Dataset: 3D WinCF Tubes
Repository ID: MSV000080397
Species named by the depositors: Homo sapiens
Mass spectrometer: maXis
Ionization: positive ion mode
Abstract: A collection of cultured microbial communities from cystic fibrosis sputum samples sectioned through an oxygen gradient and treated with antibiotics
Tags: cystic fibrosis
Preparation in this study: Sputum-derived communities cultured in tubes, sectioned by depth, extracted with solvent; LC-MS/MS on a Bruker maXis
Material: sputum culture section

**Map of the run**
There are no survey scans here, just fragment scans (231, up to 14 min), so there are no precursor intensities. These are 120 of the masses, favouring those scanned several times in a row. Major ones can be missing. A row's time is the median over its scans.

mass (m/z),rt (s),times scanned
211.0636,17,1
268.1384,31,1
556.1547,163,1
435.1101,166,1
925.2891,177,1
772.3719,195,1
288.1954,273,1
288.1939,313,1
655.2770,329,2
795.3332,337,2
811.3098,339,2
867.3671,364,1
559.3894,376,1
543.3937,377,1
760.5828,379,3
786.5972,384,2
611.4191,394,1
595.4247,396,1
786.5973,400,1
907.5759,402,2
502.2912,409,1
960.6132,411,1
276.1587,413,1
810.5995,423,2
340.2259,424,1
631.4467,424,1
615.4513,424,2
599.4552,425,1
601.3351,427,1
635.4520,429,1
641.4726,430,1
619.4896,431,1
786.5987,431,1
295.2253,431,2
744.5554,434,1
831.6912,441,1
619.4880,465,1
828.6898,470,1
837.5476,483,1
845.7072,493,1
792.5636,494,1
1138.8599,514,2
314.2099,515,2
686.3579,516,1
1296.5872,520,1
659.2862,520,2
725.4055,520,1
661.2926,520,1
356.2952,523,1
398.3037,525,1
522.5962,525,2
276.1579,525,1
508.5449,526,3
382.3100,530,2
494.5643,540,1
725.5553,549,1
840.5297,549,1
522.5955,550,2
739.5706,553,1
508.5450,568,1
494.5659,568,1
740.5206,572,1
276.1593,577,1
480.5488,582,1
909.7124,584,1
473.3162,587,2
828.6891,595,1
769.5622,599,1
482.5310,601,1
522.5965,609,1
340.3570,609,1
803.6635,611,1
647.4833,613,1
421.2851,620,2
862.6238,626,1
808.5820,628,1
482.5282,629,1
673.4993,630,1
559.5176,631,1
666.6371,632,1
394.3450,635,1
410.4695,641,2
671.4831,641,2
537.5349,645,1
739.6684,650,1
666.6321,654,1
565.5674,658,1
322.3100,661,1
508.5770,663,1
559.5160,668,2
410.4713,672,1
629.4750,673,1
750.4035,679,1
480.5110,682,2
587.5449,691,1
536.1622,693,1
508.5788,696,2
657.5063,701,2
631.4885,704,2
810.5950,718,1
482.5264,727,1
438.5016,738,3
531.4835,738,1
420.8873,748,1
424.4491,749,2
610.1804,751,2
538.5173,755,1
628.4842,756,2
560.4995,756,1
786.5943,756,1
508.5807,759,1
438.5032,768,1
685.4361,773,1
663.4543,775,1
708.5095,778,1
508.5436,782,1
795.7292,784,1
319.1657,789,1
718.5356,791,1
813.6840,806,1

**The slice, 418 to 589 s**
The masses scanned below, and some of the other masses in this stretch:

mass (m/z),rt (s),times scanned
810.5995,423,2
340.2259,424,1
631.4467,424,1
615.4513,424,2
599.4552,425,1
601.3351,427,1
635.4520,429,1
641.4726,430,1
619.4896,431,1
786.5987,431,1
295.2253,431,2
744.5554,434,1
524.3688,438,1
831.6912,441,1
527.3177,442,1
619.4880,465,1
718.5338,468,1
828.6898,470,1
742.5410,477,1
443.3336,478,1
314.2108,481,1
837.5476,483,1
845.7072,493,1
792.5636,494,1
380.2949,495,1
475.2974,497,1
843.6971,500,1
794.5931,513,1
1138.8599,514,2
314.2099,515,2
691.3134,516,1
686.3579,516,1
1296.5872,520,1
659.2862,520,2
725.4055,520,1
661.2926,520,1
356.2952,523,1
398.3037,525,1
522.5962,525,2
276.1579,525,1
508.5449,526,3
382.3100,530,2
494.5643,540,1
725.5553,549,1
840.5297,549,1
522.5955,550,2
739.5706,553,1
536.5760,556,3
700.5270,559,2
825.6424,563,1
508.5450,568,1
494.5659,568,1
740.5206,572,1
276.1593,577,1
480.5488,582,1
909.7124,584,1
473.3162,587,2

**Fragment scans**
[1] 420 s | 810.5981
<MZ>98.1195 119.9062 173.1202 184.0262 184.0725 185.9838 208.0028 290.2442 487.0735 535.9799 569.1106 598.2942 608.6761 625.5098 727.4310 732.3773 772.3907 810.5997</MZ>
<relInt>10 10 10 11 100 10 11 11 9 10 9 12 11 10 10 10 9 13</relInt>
Likely the lipid PC 38:4 (C46H84NO8P, [M+H]+).

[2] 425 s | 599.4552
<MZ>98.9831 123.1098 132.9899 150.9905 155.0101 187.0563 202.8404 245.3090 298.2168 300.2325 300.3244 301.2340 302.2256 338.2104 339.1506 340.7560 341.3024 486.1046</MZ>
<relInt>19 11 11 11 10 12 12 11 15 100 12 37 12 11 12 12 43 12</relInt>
Ion formula probably C40H59N2O2+. This scan alone may not settle the call. Some main peaks are unassigned, so the spectrum may be mixed.

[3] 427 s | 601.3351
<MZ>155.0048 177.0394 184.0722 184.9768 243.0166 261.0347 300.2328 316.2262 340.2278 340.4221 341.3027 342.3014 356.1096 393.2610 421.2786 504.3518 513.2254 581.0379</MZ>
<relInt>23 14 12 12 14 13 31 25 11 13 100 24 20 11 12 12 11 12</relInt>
Tentatively the lipid LPI 18:0 (C27H53O12P, [M+H]+). This scan alone may not settle the call.

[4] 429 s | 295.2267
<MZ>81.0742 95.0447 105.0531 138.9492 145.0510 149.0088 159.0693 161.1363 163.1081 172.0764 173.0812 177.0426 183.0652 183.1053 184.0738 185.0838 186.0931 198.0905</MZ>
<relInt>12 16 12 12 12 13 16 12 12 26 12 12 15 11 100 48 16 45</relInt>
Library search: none. No formula scored well. Low-mass fragments fit 105.0531 C4H9O3+.

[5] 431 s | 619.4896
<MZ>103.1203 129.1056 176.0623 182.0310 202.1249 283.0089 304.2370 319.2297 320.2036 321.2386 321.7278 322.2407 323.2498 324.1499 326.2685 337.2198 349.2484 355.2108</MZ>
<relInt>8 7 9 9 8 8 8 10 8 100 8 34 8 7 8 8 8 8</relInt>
The ion is C36H68NaO6+. This scan alone may not settle the call.

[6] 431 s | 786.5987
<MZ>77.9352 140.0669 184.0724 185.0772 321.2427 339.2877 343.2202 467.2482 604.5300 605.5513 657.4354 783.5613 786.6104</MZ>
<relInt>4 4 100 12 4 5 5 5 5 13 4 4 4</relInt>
The ion is C44H85NO8P+.

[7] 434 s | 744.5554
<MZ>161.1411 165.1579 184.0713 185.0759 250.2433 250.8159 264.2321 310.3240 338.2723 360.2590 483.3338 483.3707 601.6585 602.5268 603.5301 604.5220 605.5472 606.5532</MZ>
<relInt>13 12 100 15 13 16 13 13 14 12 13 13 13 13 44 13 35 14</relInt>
Fragment formulas: 605.5472 C39H73O4+, 603.5301 C39H71O4+, 602.5268 C35H73NO4P+, 264.2321 C17H30NO+. Ion formula probably C41H79NO8P+. Likely class: Glycerophospholipids.

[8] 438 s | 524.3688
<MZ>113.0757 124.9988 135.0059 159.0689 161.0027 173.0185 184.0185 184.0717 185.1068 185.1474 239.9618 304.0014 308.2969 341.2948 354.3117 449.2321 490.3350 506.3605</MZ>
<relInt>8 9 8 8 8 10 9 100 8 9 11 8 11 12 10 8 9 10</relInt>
Ion formula probably C26H55NO7P+.

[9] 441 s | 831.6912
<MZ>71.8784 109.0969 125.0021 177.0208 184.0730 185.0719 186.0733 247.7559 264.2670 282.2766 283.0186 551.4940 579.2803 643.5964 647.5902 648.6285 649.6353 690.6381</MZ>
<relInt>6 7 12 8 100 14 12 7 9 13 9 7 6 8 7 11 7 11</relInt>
Ion formula probably C47H96N2O7P+.

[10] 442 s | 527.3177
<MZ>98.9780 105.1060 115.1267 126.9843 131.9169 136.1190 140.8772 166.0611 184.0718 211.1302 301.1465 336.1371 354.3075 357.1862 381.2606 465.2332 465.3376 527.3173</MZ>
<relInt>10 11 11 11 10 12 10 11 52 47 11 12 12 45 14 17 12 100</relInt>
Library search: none. No formula scored well. Losses from the precursor: C6H10O4 to 381.2606.

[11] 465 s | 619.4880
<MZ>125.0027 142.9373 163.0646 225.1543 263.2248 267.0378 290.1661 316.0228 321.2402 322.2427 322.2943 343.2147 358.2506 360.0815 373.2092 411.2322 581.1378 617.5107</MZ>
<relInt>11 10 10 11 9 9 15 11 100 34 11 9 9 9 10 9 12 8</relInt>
Ion formula probably C36H68NaO6+. This scan alone may not settle the call.

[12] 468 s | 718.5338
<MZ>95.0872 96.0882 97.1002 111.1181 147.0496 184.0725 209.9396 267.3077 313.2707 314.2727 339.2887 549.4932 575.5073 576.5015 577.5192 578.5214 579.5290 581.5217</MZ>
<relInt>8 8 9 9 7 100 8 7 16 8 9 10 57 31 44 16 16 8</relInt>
The ion is C39H77NO8P+.

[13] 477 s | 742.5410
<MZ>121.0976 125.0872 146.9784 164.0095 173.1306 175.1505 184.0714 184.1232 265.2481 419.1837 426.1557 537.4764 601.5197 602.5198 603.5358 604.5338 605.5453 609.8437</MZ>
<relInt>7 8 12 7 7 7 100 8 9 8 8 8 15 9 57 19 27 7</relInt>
Assigned product ions: 603.5358 C39H71O4+, 602.5198 C35H73NO4P+, 601.5197 C39H69O4+, 419.1837 C19H32O8P+. Ion formula probably C41H77NO8P+. Likely class: Glycerophospholipids.

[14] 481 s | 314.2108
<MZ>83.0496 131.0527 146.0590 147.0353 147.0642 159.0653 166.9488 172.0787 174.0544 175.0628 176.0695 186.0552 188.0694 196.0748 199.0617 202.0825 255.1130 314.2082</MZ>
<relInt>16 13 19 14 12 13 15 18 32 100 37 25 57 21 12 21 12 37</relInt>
Fragments: 188.0694 C11H10NO2+, 176.0695 C10H10NO2+. C20H28NO2+; most likely C20H27NO2 as [M+H]+. No structure assigned.
Possible structures for C20H27NO2 [M+H]+ (probability):
- 1-hydroxy-2-[(Z)-undec-4-enyl]quinolin-4-one, CCCCCCC=CCCCc1cc(=O)c2ccccc2n1O, p=9%
- 2-((Z)-undec-4'-enyl)-4-hydroxyquinoline N-oxide, CCCCCCC=CCCCc1cc(O)c2ccccc2[n+]1[O-], p=3%
- none of these, p=88%

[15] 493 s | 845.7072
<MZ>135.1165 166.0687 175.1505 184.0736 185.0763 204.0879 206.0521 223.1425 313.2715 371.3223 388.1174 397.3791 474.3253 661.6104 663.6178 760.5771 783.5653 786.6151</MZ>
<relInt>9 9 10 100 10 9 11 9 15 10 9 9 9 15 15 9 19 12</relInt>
Tentatively the lipid PC O-40:2 (C48H94NO7P, [M+NH4]+).

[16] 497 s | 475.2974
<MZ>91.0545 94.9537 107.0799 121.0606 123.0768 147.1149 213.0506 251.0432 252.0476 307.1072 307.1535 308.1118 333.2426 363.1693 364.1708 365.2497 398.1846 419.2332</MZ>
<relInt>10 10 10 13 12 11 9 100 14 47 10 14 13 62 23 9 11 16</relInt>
Peaks explained: 419.2332 C24H36O4P+, 363.1693 C20H28O4P+, 307.1072 C16H20O4P+. Ion formula probably C28H44O4P+. Some main peaks are unassigned, so the spectrum may be mixed.

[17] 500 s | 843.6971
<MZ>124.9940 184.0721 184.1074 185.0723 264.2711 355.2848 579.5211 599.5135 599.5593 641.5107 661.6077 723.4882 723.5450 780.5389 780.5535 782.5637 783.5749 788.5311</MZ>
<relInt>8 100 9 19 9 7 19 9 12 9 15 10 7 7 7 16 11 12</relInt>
C48H96N2O7P+; most likely C48H92NO7P as [M+NH4]+. No structure assigned.

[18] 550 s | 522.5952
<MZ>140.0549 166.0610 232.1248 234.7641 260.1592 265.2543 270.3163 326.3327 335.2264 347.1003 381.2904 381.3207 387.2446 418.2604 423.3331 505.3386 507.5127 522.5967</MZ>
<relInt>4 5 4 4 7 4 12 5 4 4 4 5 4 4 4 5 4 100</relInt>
Ion formula probably C36H76N+.

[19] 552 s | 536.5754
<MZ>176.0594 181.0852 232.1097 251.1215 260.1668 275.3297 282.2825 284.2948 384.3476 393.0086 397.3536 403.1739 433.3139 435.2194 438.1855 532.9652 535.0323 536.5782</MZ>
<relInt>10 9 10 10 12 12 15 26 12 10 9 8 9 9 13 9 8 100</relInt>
Ion formula probably C36H74NO+. This scan alone may not settle the call.

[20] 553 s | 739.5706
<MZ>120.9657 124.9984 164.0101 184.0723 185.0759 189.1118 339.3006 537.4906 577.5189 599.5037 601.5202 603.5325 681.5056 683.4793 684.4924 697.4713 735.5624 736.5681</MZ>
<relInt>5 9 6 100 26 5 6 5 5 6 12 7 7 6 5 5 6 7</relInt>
Tentatively the lipid SM 37:4;O2 (C42H79N2O6P, [M+H]+).

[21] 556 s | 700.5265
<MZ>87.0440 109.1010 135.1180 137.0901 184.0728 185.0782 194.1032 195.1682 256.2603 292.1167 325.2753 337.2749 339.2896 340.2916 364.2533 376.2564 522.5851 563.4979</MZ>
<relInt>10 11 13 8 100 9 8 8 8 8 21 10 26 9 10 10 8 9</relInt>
Fragment formulas: 339.2896 C21H39O3+, 109.1010 C8H13+, 87.0440 C4H7O2+. Ion formula probably C39H75NO7P+.

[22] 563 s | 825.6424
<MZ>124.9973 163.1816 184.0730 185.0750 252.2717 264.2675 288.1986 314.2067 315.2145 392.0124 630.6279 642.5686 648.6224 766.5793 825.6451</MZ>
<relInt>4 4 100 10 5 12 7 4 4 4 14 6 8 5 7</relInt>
Tentatively the lipid SM 42:4;O3 (C47H89N2O7P, [M+H]+). This scan alone may not settle the call.

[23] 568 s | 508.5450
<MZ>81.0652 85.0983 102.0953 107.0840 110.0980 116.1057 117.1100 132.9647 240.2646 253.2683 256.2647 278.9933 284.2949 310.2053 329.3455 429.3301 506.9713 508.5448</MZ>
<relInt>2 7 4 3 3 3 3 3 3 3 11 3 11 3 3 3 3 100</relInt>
Assigned ions: 284.2949 C18H38NO+, 256.2647 C16H34NO+, 116.1057 C6H14NO+, 107.0840 C8H11+. Ion formula probably C34H70NO+.

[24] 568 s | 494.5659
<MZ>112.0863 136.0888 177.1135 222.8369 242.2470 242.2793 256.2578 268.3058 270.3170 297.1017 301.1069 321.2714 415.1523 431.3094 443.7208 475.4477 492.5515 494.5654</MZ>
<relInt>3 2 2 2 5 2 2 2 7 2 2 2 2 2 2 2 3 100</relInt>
Ion formula probably C34H72N+.

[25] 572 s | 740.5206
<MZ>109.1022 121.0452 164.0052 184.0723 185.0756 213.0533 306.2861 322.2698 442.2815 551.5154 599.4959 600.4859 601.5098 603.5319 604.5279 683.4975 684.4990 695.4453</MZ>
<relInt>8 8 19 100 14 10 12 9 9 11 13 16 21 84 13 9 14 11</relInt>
Ion formula probably C41H75NO8P+.

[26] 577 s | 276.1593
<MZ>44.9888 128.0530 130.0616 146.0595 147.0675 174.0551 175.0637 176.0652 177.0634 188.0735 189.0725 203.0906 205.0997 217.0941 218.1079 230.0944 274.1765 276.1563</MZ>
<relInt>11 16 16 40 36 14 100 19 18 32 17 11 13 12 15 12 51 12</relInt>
Assigned product ions: 205.0997 C16H13+, 174.0551 C10H8NO2+, 146.0595 C9H8NO+. C16H22NO3+; most likely C16H21NO3 as [M+H]+. No structure assigned.

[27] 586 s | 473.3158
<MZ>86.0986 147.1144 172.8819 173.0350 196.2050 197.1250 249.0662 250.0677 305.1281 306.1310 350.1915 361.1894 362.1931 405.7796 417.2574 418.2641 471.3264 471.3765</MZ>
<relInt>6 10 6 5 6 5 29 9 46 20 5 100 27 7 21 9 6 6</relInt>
Fragment formulas: 417.2574 C25H38O3P+, 361.1894 C21H30O3P+, 305.1281 C17H22O3P+, 249.0662 C13H14O3P+, 173.0350 C7H10O3P+. C29H46O3P+; most likely C29H45O3P as [M+H]+. No structure assigned. Likely class: Benzene and substituted derivatives.
Possible structures for C29H45O3P [M+H]+ (probability):
- CC(C)(C)c1ccc(OP(C)(=O)Oc2ccc(C(C)(C)C)cc2C(C)(C)C)c(C(C)(C)C)c1, p=25%
- bis(2,4-ditert-butylphenyl) methyl phosphite, COP(Oc1ccc(C(C)(C)C)cc1C(C)(C)C)Oc1ccc(C(C)(C)C)cc1C(C)(C)C, p=14%
- Cc1cc(C(C)(C)C)c(OP(O)Oc2ccc(C(C)(C)C)cc2C(C)(C)C)c(C(C)(C)C)c1, p=11%
- none of these, p=50%

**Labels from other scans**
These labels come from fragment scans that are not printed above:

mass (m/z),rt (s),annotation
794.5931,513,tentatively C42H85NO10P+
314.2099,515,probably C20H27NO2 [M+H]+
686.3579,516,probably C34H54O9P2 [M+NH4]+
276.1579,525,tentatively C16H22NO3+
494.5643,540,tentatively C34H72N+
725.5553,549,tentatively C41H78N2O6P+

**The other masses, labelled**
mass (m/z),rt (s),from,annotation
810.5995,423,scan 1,"likely PC 38:4, C46H84NO8P [M+H]+"
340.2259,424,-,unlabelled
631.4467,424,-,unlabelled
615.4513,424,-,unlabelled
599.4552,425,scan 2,tentatively C40H59N2O2+ (the spectrum may be mixed)
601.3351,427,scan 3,"tentatively LPI 18:0, C27H53O12P [M+H]+"
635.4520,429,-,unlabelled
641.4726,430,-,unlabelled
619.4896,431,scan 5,probably C36H68NaO6+
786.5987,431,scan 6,C44H85NO8P+
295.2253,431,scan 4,unlabelled
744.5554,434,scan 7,tentatively C41H79NO8P+
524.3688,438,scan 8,tentatively C26H55NO7P+
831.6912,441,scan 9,tentatively C47H96N2O7P+
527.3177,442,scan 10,unlabelled
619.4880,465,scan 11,tentatively C36H68NaO6+
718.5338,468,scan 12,C39H77NO8P+
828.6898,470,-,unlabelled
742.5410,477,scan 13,tentatively C41H77NO8P+
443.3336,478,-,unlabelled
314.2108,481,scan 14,probably C20H27NO2 [M+H]+
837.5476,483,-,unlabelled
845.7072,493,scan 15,"tentatively PC O-40:2, C48H94NO7P [M+NH4]+"
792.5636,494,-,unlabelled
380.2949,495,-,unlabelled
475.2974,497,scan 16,tentatively C28H44O4P+ (the spectrum may be mixed)
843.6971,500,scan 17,probably C48H92NO7P [M+NH4]+
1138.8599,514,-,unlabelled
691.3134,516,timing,probably [M+Na]+ of the molecule that gives 686.3579 (C34H54O9P2)
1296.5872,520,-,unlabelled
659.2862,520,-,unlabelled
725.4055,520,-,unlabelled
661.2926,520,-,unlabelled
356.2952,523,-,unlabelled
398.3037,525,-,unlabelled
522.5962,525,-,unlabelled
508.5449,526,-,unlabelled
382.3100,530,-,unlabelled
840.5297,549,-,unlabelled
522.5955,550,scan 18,tentatively C36H76N+
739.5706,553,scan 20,"tentatively SM 37:4;O2, C42H79N2O6P [M+H]+"
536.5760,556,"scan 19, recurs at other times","tentatively C36H74NO+ (perhaps background, or a peak's tail)"
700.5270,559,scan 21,tentatively C39H75NO7P+
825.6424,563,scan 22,"tentatively SM 42:4;O3, C47H89N2O7P [M+H]+"
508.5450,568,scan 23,tentatively C34H70NO+
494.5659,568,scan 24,tentatively C34H72N+
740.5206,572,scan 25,tentatively C41H75NO8P+
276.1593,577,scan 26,probably C16H21NO3 [M+H]+
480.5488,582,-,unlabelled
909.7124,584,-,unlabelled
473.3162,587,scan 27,probably C29H45O3P [M+H]+

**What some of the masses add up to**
- At 516 s, 2 masses probably come from one molecule, C34H54O9P2: 686.3579 [M+NH4]+ and 691.3134 [M+Na]+.